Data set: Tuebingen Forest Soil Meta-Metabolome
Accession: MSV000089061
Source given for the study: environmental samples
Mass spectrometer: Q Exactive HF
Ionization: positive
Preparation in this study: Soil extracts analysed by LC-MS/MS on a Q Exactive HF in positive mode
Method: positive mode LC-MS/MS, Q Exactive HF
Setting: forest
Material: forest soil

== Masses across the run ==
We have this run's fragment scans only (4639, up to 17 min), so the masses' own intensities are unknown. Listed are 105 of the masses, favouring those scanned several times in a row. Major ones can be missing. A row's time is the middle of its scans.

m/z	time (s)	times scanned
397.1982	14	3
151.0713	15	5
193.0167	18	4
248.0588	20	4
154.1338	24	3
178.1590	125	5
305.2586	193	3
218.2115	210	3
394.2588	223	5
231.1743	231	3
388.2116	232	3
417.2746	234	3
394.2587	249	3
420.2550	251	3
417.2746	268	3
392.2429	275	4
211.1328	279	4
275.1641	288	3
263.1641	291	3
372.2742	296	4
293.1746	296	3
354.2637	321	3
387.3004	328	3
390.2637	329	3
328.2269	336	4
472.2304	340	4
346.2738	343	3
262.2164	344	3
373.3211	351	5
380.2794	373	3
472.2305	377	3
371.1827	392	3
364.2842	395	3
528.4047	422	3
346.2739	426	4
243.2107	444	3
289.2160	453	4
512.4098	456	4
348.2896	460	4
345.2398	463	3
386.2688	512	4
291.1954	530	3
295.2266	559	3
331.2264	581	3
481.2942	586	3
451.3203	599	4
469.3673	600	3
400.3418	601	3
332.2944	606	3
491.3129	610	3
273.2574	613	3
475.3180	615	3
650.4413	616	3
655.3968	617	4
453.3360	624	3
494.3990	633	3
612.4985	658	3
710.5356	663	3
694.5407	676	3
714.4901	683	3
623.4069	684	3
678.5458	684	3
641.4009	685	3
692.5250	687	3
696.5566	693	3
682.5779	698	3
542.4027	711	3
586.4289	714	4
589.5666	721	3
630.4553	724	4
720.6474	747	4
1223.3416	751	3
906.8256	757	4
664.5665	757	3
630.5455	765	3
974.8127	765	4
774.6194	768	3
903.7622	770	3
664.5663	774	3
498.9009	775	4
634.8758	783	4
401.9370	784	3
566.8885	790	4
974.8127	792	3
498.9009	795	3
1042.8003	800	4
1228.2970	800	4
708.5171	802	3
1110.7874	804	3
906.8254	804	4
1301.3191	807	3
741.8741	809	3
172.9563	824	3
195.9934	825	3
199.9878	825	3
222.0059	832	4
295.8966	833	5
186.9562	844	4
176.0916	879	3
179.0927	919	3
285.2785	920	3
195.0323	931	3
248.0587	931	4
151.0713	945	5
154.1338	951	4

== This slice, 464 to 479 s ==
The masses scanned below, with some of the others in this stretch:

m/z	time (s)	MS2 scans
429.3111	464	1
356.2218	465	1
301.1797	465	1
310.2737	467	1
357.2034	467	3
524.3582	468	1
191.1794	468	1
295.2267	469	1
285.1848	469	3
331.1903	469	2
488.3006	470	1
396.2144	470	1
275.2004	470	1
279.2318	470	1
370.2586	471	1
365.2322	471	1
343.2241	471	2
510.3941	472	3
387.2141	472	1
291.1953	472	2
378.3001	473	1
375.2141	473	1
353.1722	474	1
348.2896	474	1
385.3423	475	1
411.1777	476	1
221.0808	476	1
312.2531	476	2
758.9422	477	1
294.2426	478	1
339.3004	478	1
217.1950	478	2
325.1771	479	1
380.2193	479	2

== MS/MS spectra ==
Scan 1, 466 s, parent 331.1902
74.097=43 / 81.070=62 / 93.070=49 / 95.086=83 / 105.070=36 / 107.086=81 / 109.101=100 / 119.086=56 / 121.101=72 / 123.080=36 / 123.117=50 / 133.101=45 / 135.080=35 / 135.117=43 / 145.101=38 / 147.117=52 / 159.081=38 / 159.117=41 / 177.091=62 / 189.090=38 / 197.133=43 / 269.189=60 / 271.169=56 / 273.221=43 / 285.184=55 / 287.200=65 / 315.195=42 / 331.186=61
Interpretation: Neutral losses: CO2 to 287.200, CH2O2 to 285.184, C2H4O2 to 271.169. By mass alone: 135.080 C9H11O+, 123.080 C8H11O+, 119.086 C9H11+, 109.101 C8H13+, 107.086 C8H11+, 105.070 C8H9+, 95.086 C7H11+, 93.070 C7H9+, 81.070 C6H9+. No confident formula. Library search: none.

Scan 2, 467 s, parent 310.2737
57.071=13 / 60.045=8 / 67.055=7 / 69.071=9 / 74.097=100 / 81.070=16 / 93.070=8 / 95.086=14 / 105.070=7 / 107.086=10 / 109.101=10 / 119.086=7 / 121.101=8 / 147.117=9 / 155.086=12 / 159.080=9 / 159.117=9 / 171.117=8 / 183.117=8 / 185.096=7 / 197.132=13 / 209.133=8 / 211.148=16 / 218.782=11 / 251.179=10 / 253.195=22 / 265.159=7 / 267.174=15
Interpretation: Composition C19H36NO2+; not identified further. Confidence 0.98.
Peaks:
  57.071: C4H9+
  60.045: C2H6NO+
  67.055: C5H7+
  69.071: C5H9+
  74.097: C4H12N+
  81.070: C6H9+
  93.070: C7H9+
  95.086: C7H11+
  105.070: C8H9+
  107.086: C8H11+
  109.101: C8H13+
  119.086: C9H11+

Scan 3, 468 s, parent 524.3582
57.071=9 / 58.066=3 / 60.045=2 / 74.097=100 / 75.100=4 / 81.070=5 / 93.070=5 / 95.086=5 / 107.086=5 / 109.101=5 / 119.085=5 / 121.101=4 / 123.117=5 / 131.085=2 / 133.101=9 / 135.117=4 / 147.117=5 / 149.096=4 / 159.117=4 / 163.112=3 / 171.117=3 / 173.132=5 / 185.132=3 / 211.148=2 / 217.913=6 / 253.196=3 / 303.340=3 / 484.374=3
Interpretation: Tentative composition C29H50NO7+. This ion alone may not settle the call. Confidence 0.79.
Peaks:
  57.071: C4H9+
  74.097: C4H12N+
  81.070: C6H9+
  93.070: C7H9+
  95.086: C7H11+
  107.086: C8H11+
  109.101: C8H13+
  119.085: C9H11+

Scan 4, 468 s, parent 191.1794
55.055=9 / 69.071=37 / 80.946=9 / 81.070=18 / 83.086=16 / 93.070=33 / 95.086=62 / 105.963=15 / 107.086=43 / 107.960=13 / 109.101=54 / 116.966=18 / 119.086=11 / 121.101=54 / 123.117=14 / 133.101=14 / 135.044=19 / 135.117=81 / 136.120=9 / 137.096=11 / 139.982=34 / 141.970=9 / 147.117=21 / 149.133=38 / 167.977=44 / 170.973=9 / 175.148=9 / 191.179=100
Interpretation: Composition C14H23+; not identified further. Confidence 1.00.
Peaks:
  55.055: C4H7+
  69.071: C5H9+
  81.070: C6H9+
  83.086: C6H11+
  93.070: C7H9+
  95.086: C7H11+
  107.086: C8H11+
  109.101: C8H13+
  119.086: C9H11+
  149.133: C11H17+
  175.148: C13H19+
  191.179: C14H23+ precursor

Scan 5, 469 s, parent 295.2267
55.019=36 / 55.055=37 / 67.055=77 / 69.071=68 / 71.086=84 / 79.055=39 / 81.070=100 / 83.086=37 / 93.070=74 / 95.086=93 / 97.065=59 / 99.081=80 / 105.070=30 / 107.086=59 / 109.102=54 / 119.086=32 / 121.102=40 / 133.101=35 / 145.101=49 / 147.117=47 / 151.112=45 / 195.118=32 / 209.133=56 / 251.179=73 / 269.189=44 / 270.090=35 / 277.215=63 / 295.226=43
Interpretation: Composition C18H31O3+; not identified further. Confidence 1.00.
Peaks:
  55.019: C3H3O+
  55.055: C4H7+
  67.055: C5H7+
  69.071: C5H9+
  71.086: C5H11+
  79.055: C6H7+
  81.070: C6H9+
  83.086: C6H11+
  93.070: C7H9+
  95.086: C7H11+
  97.065: C6H9O+
  99.081: C6H11O+
  105.070: C8H9+
  107.086: C8H11+
  109.102: C8H13+
  119.086: C9H11+
  151.112: C10H15O+
  295.226: C18H31O3+ precursor

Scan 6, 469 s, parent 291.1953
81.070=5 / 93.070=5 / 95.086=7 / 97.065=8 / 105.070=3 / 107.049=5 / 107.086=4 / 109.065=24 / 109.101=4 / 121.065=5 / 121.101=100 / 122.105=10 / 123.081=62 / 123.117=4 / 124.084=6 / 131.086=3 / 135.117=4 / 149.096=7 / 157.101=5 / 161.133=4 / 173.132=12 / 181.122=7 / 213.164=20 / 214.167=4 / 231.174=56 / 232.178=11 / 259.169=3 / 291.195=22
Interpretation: Likely formula C18H26O3 ([M+H]+, ion C18H27O3+). Confidence 0.90.
Ranked candidates for C18H26O3 [M+H]+:
  COC(=O)C1(C)CCCC2(C)C3CCC(=O)C=C3CCC12: 0.28
  COC(=O)C1(C)CCCC2(C)C3=CC(=O)CCC3CCC12: 0.06
  C=C1CCC2C(C(=O)OC)CCCC2(C)C1C=CC(C)=O: 0.05
  not listed: 0.61
Peaks:
  81.070: C6H9+
  93.070: C7H9+
  95.086: C7H11+
  97.065: C6H9O+
  107.049: C7H7O+
  107.086: C8H11+
  109.065: C7H9O+
  109.101: C8H13+
  121.065: C8H9O+
  123.081: C8H11O+
  149.096: C10H13O+
  157.101: C12H13+
  181.122: C11H17O2+
  213.164: C16H21+
  231.174: C16H23O+
  291.195: C18H27O3+ precursor

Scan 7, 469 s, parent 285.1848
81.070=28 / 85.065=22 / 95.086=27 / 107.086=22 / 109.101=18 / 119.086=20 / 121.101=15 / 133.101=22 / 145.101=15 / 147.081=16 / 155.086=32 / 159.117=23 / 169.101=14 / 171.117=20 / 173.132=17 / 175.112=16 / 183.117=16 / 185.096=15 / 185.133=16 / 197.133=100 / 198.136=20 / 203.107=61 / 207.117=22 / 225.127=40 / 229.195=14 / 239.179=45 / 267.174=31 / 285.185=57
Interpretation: Composition C19H25O2+; not identified further. Confidence 1.00.
Peaks:
  81.070: C6H9+
  85.065: C5H9O+
  95.086: C7H11+
  107.086: C8H11+
  109.101: C8H13+
  119.086: C9H11+
  147.081: C10H11O+
  155.086: C12H11+
  169.101: C13H13+
  171.117: C13H15+
  175.112: C12H15O+
  183.117: C14H15+
  185.096: C13H13O+
  185.133: C14H17+
  197.133: C15H17+
  203.107: C13H15O2+
  207.117: C16H15+
  225.127: C16H17O+
  229.195: C17H25+
  239.179: C18H23+
  267.174: C19H23O+
  285.185: C19H25O2+ precursor

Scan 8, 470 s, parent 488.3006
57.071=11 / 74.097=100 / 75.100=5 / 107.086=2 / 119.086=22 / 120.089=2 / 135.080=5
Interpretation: Tentative composition C28H42NO6+. A better scan would help confirm this. Confidence 0.82.
Peaks:
  57.071: C4H9+
  119.086: C9H11+
  135.080: C9H11O+

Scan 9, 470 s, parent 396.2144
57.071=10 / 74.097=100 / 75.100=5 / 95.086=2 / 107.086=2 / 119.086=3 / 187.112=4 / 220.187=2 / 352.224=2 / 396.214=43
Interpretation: Likely formula C22H31NO4 ([M+Na]+, ion C22H31NNaO4+). A better scan would help confirm this. Confidence 0.77.
Peaks:
  57.071: C4H9+
  74.097: C4H12N+
  187.112: C13H15O+
  396.214: C22H31NNaO4+ precursor

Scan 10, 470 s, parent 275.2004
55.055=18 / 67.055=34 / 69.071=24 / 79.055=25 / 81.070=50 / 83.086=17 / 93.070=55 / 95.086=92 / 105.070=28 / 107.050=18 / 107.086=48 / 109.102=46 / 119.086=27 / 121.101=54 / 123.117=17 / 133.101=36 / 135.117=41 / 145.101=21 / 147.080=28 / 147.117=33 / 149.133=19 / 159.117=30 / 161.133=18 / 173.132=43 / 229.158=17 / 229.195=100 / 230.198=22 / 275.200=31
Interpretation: Composition C18H27O2+; not identified further. Confidence 1.00.
Peaks:
  55.055: C4H7+
  67.055: C5H7+
  69.071: C5H9+
  79.055: C6H7+
  81.070: C6H9+
  83.086: C6H11+
  93.070: C7H9+
  95.086: C7H11+
  105.070: C8H9+
  107.050: C7H7O+
  107.086: C8H11+
  109.102: C8H13+
  119.086: C9H11+
  147.080: C10H11O+
  149.133: C11H17+
  161.133: C12H17+
  229.158: C16H21O+
  229.195: C17H25+
  275.200: C18H27O2+ precursor

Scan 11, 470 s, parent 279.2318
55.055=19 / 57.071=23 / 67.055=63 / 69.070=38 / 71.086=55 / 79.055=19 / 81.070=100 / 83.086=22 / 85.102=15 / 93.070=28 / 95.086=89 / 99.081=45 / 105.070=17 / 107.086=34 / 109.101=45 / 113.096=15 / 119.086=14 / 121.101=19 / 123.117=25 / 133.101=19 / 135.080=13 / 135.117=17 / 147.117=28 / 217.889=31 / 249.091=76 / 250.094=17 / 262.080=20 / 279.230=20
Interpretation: Composition C18H31O2+; not identified further. Confidence 1.00.
Peaks:
  55.055: C4H7+
  57.071: C4H9+
  67.055: C5H7+
  69.070: C5H9+
  71.086: C5H11+
  79.055: C6H7+
  81.070: C6H9+
  83.086: C6H11+
  85.102: C6H13+
  93.070: C7H9+
  95.086: C7H11+
  99.081: C6H11O+
  105.070: C8H9+
  107.086: C8H11+
  109.101: C8H13+
  113.096: C7H13O+
  119.086: C9H11+
  135.080: C9H11O+
  279.230: C18H31O2+ precursor

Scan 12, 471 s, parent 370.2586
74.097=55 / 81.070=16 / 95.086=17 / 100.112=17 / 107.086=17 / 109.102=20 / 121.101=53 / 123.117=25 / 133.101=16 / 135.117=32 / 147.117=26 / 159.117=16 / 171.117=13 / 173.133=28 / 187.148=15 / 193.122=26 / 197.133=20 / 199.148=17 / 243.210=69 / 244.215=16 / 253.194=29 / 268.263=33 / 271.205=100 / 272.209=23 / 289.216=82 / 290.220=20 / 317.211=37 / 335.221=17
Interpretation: Composition C20H36NO5+; not identified further. Confidence 1.00.
Peaks:
  81.070: C6H9+
  95.086: C7H11+
  107.086: C8H11+
  109.102: C8H13+
  171.117: C13H15+
  187.148: C14H19+
  193.122: C12H17O2+
  197.133: C15H17+
  199.148: C15H19+
  243.210: C18H27+
  268.263: C17H34NO+
  271.205: C19H27O+
  289.216: C19H29O2+
  317.211: C20H29O3+
  335.221: C20H31O4+

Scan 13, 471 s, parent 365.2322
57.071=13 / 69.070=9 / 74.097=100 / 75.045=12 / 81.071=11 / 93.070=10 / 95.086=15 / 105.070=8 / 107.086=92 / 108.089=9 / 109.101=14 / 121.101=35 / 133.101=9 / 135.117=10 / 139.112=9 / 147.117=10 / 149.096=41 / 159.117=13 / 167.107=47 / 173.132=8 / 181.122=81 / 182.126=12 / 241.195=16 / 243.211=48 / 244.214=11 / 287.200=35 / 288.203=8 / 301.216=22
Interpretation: Likely formula C21H32O5 ([M+H]+, ion C21H33O5+). Confidence 0.78.
Peaks:
  57.071: C4H9+
  69.070: C5H9+
  75.045: C3H7O2+
  81.071: C6H9+
  93.070: C7H9+
  95.086: C7H11+
  105.070: C8H9+
  107.086: C8H11+
  109.101: C8H13+
  139.112: C9H15O+
  149.096: C10H13O+
  167.107: C10H15O2+
  181.122: C11H17O2+
  241.195: C18H25+
  243.211: C18H27+
  287.200: C19H27O2+
  301.216: C20H29O2+

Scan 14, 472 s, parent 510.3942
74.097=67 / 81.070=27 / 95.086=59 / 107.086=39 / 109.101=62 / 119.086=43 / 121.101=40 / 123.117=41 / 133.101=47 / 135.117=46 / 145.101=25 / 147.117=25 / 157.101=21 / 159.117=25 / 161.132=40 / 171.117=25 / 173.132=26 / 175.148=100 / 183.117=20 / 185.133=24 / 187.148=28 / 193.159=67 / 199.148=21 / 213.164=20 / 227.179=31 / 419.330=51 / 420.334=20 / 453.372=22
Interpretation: Tentative composition C33H52NO3+. This ion alone may not settle the call. Confidence 0.84.
Peaks:
  74.097: C4H12N+
  81.070: C6H9+
  95.086: C7H11+
  107.086: C8H11+
  109.101: C8H13+
  119.086: C9H11+
  157.101: C12H13+
  161.132: C12H17+
  171.117: C13H15+
  175.148: C13H19+
  183.117: C14H15+
  185.133: C14H17+
  187.148: C14H19+
  193.159: C13H21O+
  199.148: C15H19+
  213.164: C16H21+
  227.179: C17H23+

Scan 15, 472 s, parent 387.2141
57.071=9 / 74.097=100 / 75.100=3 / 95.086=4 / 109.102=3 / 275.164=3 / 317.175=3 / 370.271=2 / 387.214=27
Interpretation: Comes out with scan 13, and the two masses fit one molecule, C21H32O5, as [M+H]+ there and [M+Na]+ here. So this ion is probably C21H32NaO5+.

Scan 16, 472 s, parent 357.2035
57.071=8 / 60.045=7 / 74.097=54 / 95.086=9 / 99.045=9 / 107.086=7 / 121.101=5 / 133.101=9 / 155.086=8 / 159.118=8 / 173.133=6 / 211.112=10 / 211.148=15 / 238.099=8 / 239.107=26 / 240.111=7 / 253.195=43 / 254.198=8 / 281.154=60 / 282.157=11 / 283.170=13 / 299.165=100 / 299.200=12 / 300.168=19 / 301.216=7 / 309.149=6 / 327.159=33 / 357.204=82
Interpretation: Likely formula C20H30O4 ([M+Na]+, ion C20H30NaO4+).

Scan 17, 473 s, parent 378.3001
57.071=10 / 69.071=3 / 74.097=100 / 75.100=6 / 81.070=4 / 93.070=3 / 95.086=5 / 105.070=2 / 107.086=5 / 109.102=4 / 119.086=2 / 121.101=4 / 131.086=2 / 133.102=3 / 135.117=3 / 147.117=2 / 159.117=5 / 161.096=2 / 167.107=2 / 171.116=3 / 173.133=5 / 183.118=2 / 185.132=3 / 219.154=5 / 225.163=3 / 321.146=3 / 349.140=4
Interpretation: Composition C23H40NO3+; not identified further. Confidence 0.97.
Peaks:
  57.071: C4H9+
  95.086: C7H11+
  107.086: C8H11+
  109.102: C8H13+

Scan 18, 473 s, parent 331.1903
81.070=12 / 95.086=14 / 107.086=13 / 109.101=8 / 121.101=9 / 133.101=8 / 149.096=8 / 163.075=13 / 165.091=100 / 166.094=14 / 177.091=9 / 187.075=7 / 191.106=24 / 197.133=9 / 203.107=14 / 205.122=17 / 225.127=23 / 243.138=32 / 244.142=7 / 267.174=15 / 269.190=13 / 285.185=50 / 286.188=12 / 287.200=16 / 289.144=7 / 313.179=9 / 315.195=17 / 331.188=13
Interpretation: Likely formula C20H26O4 ([M+H]+, ion C20H27O4+). Confidence 0.88.
Peaks:
  81.070: C6H9+
  95.086: C7H11+
  107.086: C8H11+
  109.101: C8H13+
  149.096: C10H13O+
  163.075: C10H11O2+
  165.091: C10H13O2+
  177.091: C11H13O2+
  187.075: C12H11O2+
  191.106: C12H15O2+
  197.133: C15H17+
  203.107: C13H15O2+
  205.122: C13H17O2+
  225.127: C16H17O+
  243.138: C16H19O2+
  267.174: C19H23O+
  269.190: C19H25O+
  285.185: C19H25O2+
  289.144: C17H21O4+
  331.188: C20H27O4+ precursor

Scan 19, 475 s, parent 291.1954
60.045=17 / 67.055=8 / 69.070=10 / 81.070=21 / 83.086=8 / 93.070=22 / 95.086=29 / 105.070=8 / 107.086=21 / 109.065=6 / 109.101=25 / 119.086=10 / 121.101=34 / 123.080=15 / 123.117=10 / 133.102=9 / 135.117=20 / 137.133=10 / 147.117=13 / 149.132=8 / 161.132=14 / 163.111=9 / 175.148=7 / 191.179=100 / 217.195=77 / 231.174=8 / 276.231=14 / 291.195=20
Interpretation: Composition C18H27O3+; not identified further. Confidence 0.99.
Peaks:
  67.055: C5H7+
  69.070: C5H9+
  81.070: C6H9+
  83.086: C6H11+
  93.070: C7H9+
  95.086: C7H11+
  105.070: C8H9+
  107.086: C8H11+
  109.065: C7H9O+
  109.101: C8H13+
  119.086: C9H11+
  123.080: C8H11O+
  137.133: C10H17+
  149.132: C11H17+
  161.132: C12H17+
  163.111: C11H15O+
  175.148: C13H19+
  191.179: C14H23+
  217.195: C16H25+
  231.174: C16H23O+
  291.195: C18H27O3+ precursor

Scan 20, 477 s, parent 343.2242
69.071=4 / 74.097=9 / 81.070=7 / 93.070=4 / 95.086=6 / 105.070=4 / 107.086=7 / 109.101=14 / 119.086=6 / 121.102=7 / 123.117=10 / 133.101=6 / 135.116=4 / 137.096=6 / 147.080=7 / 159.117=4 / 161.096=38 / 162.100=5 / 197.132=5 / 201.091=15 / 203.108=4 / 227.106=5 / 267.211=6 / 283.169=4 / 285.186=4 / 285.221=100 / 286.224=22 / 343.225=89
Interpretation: Composition C20H32NaO3+; not identified further. This ion alone may not settle the call. Confidence 0.92.
Peaks:
  69.071: C5H9+
  81.070: C6H9+
  93.070: C7H9+
  95.086: C7H11+
  105.070: C8H9+
  107.086: C8H11+
  109.101: C8H13+
  119.086: C9H11+
  137.096: C9H13O+
  147.080: C10H11O+
  161.096: C11H13O+
  203.108: C13H15O2+
  267.211: C20H27+
  285.221: C20H29O+
  343.225: C20H32NaO3+ precursor

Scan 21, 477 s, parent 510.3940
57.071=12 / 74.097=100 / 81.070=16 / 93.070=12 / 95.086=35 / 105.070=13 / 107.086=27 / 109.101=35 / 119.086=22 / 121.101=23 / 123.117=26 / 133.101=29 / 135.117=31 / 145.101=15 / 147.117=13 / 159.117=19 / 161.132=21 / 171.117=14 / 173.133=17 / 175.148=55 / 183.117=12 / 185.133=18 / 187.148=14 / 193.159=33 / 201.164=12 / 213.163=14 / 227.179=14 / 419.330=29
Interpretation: Tentative composition C33H52NO3+. This ion alone may not settle the call. Confidence 0.89.
Peaks:
  57.071: C4H9+
  74.097: C4H12N+
  81.070: C6H9+
  93.070: C7H9+
  95.086: C7H11+
  105.070: C8H9+
  107.086: C8H11+
  109.101: C8H13+
  119.086: C9H11+
  161.132: C12H17+
  171.117: C13H15+
  175.148: C13H19+
  183.117: C14H15+
  185.133: C14H17+
  187.148: C14H19+
  193.159: C13H21O+
  201.164: C15H21+
  213.163: C16H21+
  227.179: C17H23+

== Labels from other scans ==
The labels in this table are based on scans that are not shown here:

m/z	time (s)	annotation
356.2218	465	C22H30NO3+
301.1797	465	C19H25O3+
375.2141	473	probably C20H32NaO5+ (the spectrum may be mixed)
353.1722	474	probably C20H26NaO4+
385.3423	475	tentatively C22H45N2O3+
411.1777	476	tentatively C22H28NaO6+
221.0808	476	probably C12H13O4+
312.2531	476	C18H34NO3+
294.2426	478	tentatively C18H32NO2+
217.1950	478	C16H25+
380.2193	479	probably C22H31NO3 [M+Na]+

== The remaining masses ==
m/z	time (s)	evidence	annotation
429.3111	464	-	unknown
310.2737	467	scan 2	C19H36NO2+
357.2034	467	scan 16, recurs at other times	probably C20H30O4 [M+Na]+ (perhaps background, or a peak's tail)
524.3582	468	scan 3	tentatively C29H50NO7+
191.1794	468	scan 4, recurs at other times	C14H23+ (perhaps background, or a peak's tail)
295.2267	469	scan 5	C18H31O3+
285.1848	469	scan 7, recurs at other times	C19H25O2+ (perhaps background, or a peak's tail)
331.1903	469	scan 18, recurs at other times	probably C20H26O4 [M+H]+ (perhaps background, or a peak's tail)
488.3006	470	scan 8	tentatively C28H42NO6+
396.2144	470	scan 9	probably C22H31NO4 [M+Na]+
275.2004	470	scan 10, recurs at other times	C18H27O2+ (perhaps background, or a peak's tail)
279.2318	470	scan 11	C18H31O2+
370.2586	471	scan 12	C20H36NO5+
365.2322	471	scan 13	probably C21H32O5 [M+H]+
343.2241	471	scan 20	probably C20H32NaO3+
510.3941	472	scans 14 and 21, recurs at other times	tentatively C33H52NO3+ (perhaps background, or a peak's tail)
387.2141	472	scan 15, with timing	probably [M+Na]+ of the molecule that gives 365.2322 (C21H32O5)
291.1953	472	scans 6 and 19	probably C18H26O3 [M+H]+
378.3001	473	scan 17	C23H40NO3+
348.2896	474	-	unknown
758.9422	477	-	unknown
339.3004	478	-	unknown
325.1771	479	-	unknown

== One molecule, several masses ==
- At 471 s, 2 masses probably come from one molecule, C21H32O5: 365.2322 [M+H]+ and 387.2141 [M+Na]+.